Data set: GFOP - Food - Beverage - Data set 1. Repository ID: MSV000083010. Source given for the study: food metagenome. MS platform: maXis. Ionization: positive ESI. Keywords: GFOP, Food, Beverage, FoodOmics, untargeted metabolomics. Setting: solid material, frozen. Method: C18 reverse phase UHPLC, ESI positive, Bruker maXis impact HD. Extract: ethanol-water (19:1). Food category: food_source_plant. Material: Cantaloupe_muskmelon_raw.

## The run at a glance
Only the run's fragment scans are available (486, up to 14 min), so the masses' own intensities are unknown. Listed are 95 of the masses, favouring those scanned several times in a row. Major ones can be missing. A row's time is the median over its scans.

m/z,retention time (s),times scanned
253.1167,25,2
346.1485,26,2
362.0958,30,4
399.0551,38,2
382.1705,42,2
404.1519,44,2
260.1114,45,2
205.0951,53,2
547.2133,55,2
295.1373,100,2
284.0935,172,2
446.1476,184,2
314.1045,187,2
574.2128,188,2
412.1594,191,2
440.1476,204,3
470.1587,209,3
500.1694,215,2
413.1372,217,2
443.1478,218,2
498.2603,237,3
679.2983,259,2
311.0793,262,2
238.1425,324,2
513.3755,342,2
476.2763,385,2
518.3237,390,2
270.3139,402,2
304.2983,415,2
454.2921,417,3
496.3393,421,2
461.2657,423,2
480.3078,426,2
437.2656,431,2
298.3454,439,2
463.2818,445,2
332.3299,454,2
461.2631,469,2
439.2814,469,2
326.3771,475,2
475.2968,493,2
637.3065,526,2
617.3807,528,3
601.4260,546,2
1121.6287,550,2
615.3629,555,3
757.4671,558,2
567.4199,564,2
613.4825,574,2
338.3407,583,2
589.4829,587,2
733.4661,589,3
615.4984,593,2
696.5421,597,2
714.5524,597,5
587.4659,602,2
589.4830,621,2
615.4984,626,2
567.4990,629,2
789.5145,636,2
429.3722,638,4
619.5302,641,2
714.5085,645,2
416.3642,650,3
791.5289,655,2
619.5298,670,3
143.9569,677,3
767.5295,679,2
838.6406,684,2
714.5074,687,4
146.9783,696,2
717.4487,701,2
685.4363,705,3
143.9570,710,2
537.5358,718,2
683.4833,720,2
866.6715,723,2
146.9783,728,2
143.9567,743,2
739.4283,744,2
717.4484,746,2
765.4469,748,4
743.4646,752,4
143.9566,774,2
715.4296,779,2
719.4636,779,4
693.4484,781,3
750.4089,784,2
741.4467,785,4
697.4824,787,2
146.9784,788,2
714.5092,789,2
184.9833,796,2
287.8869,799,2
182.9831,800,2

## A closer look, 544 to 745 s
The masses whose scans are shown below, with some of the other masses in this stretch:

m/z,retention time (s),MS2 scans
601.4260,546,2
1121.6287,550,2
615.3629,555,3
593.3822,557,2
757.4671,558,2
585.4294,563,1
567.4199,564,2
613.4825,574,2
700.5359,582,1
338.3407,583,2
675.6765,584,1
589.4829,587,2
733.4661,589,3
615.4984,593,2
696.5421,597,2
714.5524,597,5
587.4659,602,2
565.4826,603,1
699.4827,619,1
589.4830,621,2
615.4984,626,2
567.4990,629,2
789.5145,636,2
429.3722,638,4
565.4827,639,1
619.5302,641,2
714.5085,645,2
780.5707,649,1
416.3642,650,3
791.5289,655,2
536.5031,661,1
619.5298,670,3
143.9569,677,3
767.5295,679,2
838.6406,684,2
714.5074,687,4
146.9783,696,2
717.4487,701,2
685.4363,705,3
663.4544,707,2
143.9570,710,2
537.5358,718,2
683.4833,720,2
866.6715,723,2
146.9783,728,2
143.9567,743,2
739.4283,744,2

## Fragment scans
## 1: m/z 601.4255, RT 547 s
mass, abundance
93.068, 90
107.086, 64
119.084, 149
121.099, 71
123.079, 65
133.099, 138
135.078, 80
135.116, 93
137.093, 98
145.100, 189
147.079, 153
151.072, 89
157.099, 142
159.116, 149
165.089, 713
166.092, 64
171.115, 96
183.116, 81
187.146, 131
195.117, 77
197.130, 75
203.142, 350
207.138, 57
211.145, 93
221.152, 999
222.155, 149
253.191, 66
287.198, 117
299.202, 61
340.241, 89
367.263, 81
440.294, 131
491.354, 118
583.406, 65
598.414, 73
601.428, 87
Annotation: Composition C40H57O4+; not identified further. (p = 1.00).
Peak assignments: 583.406 C40H55O3+ (H2O lost); 287.198 C19H27O2+; 253.191 C19H25+; 221.152 C14H21O2+; 211.145 C16H19+; 203.142 C14H19O+; 197.130 C15H17+; 187.146 C14H19+; 183.116 C14H15+; 171.115 C13H15+; 165.089 C10H13O2+; 159.116 C12H15+; 157.099 C12H13+; 147.079 C10H11O+; 145.100 C11H13+; 135.116 C10H15+; 135.078 C9H11O+; 133.099 C10H13+; 123.079 C8H11O+; 121.099 C9H13+; 119.084 C9H11+; 107.086 C8H11+; 93.068 C7H9+

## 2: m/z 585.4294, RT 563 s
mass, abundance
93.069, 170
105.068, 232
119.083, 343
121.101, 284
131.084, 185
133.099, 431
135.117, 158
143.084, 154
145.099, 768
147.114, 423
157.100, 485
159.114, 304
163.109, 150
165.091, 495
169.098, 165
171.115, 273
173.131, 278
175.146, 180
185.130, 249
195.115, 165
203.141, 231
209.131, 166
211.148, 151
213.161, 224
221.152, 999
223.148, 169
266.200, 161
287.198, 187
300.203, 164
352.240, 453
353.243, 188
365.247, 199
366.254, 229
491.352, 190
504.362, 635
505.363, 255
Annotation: Ion formula probably C40H57O3+. (p = 0.55).
Peak assignments: 287.198 C19H27O2+; 221.152 C14H21O2+; 213.161 C16H21+; 211.148 C16H19+; 209.131 C16H17+; 203.141 C14H19O+; 195.115 C15H15+; 185.130 C14H17+; 175.146 C13H19+; 173.131 C13H17+; 171.115 C13H15+; 163.109 C11H15O+; 159.114 C12H15+; 157.100 C12H13+; 147.114 C11H15+; 145.099 C11H13+; 143.084 C11H11+; 133.099 C10H13+; 131.084 C10H11+; 121.101 C9H13+; 105.068 C8H9+; 93.069 C7H9+
Chance of each structure for C40H56O3 [M+H]+: Antheraxanthin, CC(C=CC=C(C)C=CC1=C(C)CC(O)CC1(C)C)=CC=CC=C(C)C=CC=C(C)C=CC12OC1(C)CC(O)CC2(C)C, p=0.14; capsanthin, CC(C=CC=C(C)C=CC(=O)C1(C)CC(O)CC1(C)C)=CC=CC=C(C)C=CC=C(C)C=CC1=C(C)CC(O)CC1(C)C, p=0.08; Flavoxanthin, CC(C=CC=C(C)C=CC1C(C)=CC(O)CC1(C)C)=CC=CC=C(C)C=CC=C(C)C1C=C2C(C)(C)CC(O)CC2(C)O1, p=0.04; not listed, p=0.74

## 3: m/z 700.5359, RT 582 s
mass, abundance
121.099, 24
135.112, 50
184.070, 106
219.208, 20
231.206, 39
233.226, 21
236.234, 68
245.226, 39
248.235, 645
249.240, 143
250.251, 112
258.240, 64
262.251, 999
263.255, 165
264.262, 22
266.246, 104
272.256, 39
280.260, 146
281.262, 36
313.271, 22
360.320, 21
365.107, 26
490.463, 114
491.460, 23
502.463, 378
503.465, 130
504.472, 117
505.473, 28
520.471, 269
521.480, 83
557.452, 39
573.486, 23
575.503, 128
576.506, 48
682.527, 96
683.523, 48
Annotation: Lipid HexCer 33:2;O3 (C39H73NO9, [M+H]+); chains and positions are not fixed. (p = 0.95).
Peak assignments: 504.472 C33H62NO2+ (C6H12O7 lost); 280.260 C18H34NO+; 266.246 C17H32NO+; 262.251 C18H32N+; 258.240 C15H32NO2+; 250.251 C17H32N+; 248.235 C17H30N+; 236.234 C16H30N+

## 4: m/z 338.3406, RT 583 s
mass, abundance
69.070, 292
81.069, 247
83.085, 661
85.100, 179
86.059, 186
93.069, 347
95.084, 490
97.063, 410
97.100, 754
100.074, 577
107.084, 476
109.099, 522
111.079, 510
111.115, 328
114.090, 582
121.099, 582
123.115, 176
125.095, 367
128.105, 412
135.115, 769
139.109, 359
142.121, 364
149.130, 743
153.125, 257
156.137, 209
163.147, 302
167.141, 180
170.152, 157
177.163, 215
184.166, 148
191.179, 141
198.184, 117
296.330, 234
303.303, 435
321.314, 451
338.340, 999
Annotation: Composition C22H44NO+; not identified further. (p = 1.00). Class: Fatty Acyls.
Peak assignments: 338.340 precursor; 321.314 C22H41O+ (NH3 lost); 303.303 C22H39+ (H2O + NH3 lost); 296.330 C20H42N+ (C2H2O lost); 198.184 C12H24NO+ (C10H20 lost); 184.166 C11H22NO+ (C11H22 lost); 177.163 C13H21+; 170.152 C10H20NO+ (C12H24 lost); 167.141 C11H19O+ (C11H25N lost); 163.147 C12H19+; 156.137 C9H18NO+ (C13H26 lost); 153.125 C10H17O+ (C12H27N lost); 149.130 C11H17+; 142.121 C8H16NO+ (C14H28 lost); 139.109 C9H15O+ (C13H29N lost); 135.115 C10H15+; 128.105 C7H14NO+; 125.095 C8H13O+; 123.115 C9H15+; 121.099 C9H13+; 114.090 C6H12NO+; 111.115 C8H15+; 111.079 C7H11O+; 109.099 C8H13+; 107.084 C8H11+; 100.074 C5H10NO+; 97.100 C7H13+; 97.063 C6H9O+; 95.084 C7H11+; 93.069 C7H9+; 86.059 C4H8NO+; 85.100 C6H13+; 83.085 C6H11+; 81.069 C6H9+; 69.070 C5H9+

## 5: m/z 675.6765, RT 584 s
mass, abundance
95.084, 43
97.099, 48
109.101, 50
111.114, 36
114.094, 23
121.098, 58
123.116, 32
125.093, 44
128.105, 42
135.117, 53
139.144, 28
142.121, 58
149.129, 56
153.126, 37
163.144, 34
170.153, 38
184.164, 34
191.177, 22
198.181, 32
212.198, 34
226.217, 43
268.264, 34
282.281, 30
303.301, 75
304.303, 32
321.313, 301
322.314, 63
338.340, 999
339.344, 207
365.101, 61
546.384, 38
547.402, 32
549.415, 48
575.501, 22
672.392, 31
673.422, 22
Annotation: Composition C44H87N2O2+; not identified further. (p = 0.99).
Peak assignments: 338.340 C22H44NO+; 321.313 C22H41O+; 303.301 C22H39+; 142.121 C8H16NO+; 128.105 C7H14NO+; 109.101 C8H13+; 97.099 C7H13+; 95.084 C7H11+

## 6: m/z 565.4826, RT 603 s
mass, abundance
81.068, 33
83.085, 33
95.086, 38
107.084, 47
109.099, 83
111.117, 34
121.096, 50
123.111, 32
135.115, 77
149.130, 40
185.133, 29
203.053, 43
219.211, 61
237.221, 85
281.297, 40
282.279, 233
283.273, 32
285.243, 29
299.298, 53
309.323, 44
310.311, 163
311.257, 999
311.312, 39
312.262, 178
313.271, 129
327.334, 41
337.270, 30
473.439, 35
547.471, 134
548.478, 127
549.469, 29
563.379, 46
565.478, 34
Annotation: Ion C35H65O5+, likely [M+H]+ of C35H64O5; structure open. (p = 0.95).
Peak assignments: 565.478 precursor; 547.471 C35H63O4+ (H2O lost); 313.271 C19H37O3+; 311.257 C19H35O3+; 135.115 C10H15+; 107.084 C8H11+

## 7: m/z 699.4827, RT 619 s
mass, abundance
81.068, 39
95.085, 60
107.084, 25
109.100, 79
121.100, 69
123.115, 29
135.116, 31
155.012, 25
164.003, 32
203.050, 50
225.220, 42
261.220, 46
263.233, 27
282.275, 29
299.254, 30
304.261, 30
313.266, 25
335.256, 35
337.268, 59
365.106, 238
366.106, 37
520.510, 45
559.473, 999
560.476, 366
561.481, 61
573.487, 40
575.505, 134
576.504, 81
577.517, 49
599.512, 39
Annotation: Fragments with one fitting formula: 121.100 C9H13+, 109.100 C8H13+, 95.085 C7H11+.

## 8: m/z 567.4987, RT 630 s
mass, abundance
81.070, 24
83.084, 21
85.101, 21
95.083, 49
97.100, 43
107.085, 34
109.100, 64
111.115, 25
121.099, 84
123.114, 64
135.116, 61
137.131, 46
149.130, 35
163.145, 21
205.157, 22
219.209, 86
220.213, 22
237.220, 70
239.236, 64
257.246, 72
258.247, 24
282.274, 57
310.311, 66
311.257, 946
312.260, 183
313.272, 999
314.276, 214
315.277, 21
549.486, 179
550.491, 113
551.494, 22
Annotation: Ion C35H67O5+, likely [M+H]+ of C35H66O5; structure open. (p = 1.00). Class: Glycerolipids.
Peak assignments: 549.486 C35H65O4+ (H2O lost); 313.272 C19H37O3+; 311.257 C19H35O3+; 257.246 C16H33O2+; 239.236 C16H31O+; 237.220 C16H29O+; 219.209 C16H27+; 137.131 C10H17+; 135.116 C10H15+; 121.099 C9H13+; 109.100 C8H13+; 97.100 C7H13+; 95.083 C7H11+

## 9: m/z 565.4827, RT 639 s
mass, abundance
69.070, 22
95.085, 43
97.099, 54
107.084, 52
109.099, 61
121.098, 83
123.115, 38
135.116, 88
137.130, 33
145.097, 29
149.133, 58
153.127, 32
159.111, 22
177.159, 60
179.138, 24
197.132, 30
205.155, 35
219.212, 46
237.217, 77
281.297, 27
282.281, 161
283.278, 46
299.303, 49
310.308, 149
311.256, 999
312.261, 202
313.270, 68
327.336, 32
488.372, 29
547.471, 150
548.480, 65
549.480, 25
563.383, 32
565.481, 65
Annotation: Ion C35H65O5+, likely [M+H]+ of C35H64O5; structure open. (p = 0.95).
Peak assignments: 565.481 precursor; 313.270 C19H37O3+; 311.256 C19H35O3+; 237.217 C16H29O+; 135.116 C10H15+; 109.099 C8H13+; 107.084 C8H11+; 95.085 C7H11+

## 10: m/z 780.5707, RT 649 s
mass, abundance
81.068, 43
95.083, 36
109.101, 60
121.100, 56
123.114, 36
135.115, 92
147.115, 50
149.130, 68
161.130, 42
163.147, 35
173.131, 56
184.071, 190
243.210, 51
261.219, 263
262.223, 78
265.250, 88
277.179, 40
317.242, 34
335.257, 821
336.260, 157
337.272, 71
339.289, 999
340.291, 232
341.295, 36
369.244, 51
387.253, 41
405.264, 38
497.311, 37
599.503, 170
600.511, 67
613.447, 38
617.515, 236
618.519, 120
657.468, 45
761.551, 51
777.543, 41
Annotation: Fragments with one fitting formula: 173.131 C13H17+, 135.115 C10H15+, 121.100 C9H13+, 109.101 C8H13+.

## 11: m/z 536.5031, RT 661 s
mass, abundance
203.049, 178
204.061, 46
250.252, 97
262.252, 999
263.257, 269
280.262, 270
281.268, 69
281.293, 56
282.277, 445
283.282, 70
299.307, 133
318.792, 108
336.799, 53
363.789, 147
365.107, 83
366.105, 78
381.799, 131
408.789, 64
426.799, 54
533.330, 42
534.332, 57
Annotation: Ion C34H66NO3+, likely [M+H]+ of C34H65NO3; structure open. (p = 0.95).
Peak assignments: 282.277 C18H36NO+; 280.262 C18H34NO+; 262.252 C18H32N+; 250.252 C17H32N+

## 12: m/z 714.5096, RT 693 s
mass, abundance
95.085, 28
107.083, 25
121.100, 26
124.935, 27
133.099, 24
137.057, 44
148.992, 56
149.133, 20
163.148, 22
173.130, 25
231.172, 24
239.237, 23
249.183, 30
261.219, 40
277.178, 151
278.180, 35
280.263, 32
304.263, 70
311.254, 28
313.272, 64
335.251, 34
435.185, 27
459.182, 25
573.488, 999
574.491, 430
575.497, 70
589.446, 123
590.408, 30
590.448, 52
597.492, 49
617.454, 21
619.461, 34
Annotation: Ion formula probably C39H73NO8P+. A better scan would help confirm this.

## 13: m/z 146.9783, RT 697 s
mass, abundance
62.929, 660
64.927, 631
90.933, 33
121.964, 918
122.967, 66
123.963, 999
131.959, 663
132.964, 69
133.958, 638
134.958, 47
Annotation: Reads as inorganic or metal-containing ion. (p = 0.80)

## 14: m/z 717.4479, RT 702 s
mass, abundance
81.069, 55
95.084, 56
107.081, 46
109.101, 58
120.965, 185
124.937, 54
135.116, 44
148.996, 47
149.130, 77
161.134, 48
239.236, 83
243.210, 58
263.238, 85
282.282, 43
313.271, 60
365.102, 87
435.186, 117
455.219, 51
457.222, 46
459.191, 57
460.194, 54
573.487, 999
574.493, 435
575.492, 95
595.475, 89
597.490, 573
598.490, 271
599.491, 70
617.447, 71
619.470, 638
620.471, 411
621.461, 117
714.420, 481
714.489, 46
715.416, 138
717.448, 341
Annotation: Composition C39H67NaO8P+; not identified further.

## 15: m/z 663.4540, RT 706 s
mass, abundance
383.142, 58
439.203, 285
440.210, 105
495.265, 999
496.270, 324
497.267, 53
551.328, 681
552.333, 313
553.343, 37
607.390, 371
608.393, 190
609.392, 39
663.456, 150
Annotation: [M+H]+ of C42H63O4P, probably Tris(2,4-di-tert-butylphenyl)phosphate, CC(C)(C)c1ccc(OP(=O)(Oc2ccc(C(C)(C)C)cc2C(C)(C)C)Oc2ccc(C(C)(C)C)cc2C(C)(C)C)c(C(C)(C)C)c1.

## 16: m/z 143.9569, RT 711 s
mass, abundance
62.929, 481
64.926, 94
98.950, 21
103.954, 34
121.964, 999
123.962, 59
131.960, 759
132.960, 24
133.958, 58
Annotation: Reads as inorganic or metal-containing ion. (p = 0.80)

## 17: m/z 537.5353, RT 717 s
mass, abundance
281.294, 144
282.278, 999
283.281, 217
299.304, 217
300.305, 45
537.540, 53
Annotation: Tentatively N-[2-(hexadecanoylamino)ethyl]hexadecanamide, CCCCCCCCCCCCCCCC(=O)NCCNC(=O)CCCCCCCCCCCCCCC or a related isomer (C34H68N2O2, [M+H]+). (p = 0.68). Class: Fatty Acyls.
Peak assignments: 299.304 C18H39N2O+; 282.278 C18H36NO+; 281.294 C18H37N2+

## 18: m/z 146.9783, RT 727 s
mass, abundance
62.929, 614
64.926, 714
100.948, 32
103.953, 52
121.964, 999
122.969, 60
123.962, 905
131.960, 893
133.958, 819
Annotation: Reads as inorganic or metal-containing ion. (p = 0.80)

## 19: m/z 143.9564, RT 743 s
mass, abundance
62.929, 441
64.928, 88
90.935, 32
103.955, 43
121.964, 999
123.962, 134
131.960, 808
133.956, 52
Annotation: Reads as inorganic or metal-containing ion. (p = 0.80)

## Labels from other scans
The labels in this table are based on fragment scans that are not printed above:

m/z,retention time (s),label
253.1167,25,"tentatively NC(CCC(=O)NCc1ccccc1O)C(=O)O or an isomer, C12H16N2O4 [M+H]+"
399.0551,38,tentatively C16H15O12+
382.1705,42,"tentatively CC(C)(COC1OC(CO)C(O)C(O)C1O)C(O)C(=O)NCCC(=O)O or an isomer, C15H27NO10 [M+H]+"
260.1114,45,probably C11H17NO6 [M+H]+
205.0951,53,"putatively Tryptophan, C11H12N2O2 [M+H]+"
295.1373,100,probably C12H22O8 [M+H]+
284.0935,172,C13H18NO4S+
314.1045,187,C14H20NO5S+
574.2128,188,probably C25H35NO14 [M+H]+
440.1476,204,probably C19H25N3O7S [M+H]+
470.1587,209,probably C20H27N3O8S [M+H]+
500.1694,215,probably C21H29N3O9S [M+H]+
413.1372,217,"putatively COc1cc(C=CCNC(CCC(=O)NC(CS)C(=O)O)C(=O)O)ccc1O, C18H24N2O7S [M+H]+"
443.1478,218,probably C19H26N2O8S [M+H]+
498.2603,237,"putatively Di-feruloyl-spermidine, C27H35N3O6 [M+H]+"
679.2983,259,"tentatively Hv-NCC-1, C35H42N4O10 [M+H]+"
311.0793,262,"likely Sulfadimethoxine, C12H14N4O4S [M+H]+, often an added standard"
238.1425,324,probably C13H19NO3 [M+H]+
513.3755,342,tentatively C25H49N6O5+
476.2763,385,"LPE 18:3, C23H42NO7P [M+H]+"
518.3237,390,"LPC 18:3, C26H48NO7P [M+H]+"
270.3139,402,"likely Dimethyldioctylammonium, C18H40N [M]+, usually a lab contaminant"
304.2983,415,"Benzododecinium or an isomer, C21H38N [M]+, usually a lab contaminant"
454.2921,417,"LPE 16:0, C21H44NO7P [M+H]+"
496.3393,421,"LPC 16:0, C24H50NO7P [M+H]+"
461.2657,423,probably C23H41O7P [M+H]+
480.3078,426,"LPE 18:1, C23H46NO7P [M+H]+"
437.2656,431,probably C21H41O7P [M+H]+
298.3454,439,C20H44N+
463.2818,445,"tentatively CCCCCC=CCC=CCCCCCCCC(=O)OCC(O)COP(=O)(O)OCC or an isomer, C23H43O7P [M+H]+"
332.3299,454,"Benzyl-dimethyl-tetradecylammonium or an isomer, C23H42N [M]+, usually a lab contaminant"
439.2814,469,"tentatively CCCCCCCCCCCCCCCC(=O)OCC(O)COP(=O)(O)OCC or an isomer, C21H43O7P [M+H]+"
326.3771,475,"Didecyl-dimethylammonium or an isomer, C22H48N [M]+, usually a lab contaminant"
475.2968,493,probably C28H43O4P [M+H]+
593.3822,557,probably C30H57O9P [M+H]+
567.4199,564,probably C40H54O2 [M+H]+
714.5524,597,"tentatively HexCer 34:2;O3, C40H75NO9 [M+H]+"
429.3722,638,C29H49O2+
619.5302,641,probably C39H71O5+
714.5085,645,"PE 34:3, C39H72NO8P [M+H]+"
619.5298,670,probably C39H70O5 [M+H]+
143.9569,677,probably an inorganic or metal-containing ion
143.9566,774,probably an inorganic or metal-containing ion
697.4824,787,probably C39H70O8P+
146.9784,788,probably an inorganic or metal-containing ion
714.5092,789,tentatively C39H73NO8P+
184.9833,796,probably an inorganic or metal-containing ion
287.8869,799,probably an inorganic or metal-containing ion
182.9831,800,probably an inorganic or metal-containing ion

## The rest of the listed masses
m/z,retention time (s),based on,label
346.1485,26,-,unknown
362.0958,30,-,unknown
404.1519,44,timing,probably [M+Na]+ of the molecule that gives 382.1705 (C15H27NO10)
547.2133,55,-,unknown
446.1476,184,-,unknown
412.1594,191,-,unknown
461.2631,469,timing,probably [M+Na]+ of the molecule that gives 439.2814 (tentatively CCCCCCCCCCCCCCCC(=O)OCC(O)COP(=O)(O)OCC or an isomer)
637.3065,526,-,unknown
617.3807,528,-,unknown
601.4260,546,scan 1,C40H57O4+
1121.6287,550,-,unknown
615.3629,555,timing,probably [M+Na]+ of the molecule that gives 593.3822 (C30H57O9P)
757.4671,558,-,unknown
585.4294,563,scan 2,tentatively C40H57O3+
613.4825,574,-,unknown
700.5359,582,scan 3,"HexCer 33:2;O3, C39H73NO9 [M+H]+"
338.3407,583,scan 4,C22H44NO+
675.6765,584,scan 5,C44H87N2O2+
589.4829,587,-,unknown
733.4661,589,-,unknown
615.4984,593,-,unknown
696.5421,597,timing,probably [M+H-H2O]+ of the molecule that gives 714.5524 (tentatively HexCer 34:2;O3)
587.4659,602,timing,probably [M+Na]+ of the molecule that gives 565.4826 (C35H64O5)
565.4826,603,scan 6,probably C35H64O5 [M+H]+
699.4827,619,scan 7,unknown
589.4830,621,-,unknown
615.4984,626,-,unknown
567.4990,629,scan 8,probably C35H66O5 [M+H]+
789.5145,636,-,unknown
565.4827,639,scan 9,probably C35H64O5 [M+H]+
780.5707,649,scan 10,unknown
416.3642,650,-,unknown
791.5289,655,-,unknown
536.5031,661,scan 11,probably C34H65NO3 [M+H]+
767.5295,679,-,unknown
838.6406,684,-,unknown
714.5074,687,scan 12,tentatively C39H73NO8P+
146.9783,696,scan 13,probably an inorganic or metal-containing ion
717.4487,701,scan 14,probably C39H67NaO8P+
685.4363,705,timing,"probably [M+Na]+ of the molecule that gives 663.4544 (likely Tris(2,4-di-tert-butylphenyl)phosphate), usually a lab contaminant"
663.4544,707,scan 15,"likely Tris(2,4-di-tert-butylphenyl)phosphate, C42H63O4P [M+H]+, usually a lab contaminant"
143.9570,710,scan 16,probably an inorganic or metal-containing ion
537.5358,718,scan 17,"tentatively N-[2-(hexadecanoylamino)ethyl]hexadecanamide or an isomer, C34H68N2O2 [M+H]+, usually a lab contaminant"
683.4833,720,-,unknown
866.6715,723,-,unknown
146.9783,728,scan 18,probably an inorganic or metal-containing ion
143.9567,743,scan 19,probably an inorganic or metal-containing ion
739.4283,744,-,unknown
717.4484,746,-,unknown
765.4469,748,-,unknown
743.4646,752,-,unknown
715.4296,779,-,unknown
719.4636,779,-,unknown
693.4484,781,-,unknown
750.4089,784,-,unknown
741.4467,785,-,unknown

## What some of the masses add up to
- At 42 s, 2 masses probably come from one molecule, tentatively CC(C)(COC1OC(CO)C(O)C(O)C1O)C(O)C(=O)NCCC(=O)O or an isomer (C15H27NO10): 382.1705 [M+H]+ and 404.1519 [M+Na]+.
- At 469 s, 2 masses probably come from one molecule, tentatively CCCCCCCCCCCCCCCC(=O)OCC(O)COP(=O)(O)OCC or an isomer (C21H43O7P): 439.2814 [M+H]+ and 461.2631 [M+Na]+.
- At 557 s, 2 masses probably come from one molecule, C30H57O9P: 593.3822 [M+H]+ and 615.3629 [M+Na]+.
- At 597 s, 2 masses probably come from one molecule, tentatively HexCer 34:2;O3 (C40H75NO9): 714.5524 [M+H]+ and 696.5421 [M+H-H2O]+.
- At 603 s, 2 masses probably come from one molecule, C35H64O5: 565.4826 [M+H]+ and 587.4659 [M+Na]+.
- At 707 s, 2 masses probably come from one molecule, likely Tris(2,4-di-tert-butylphenyl)phosphate (C42H63O4P), usually a lab contaminant: 663.4544 [M+H]+ and 685.4363 [M+Na]+.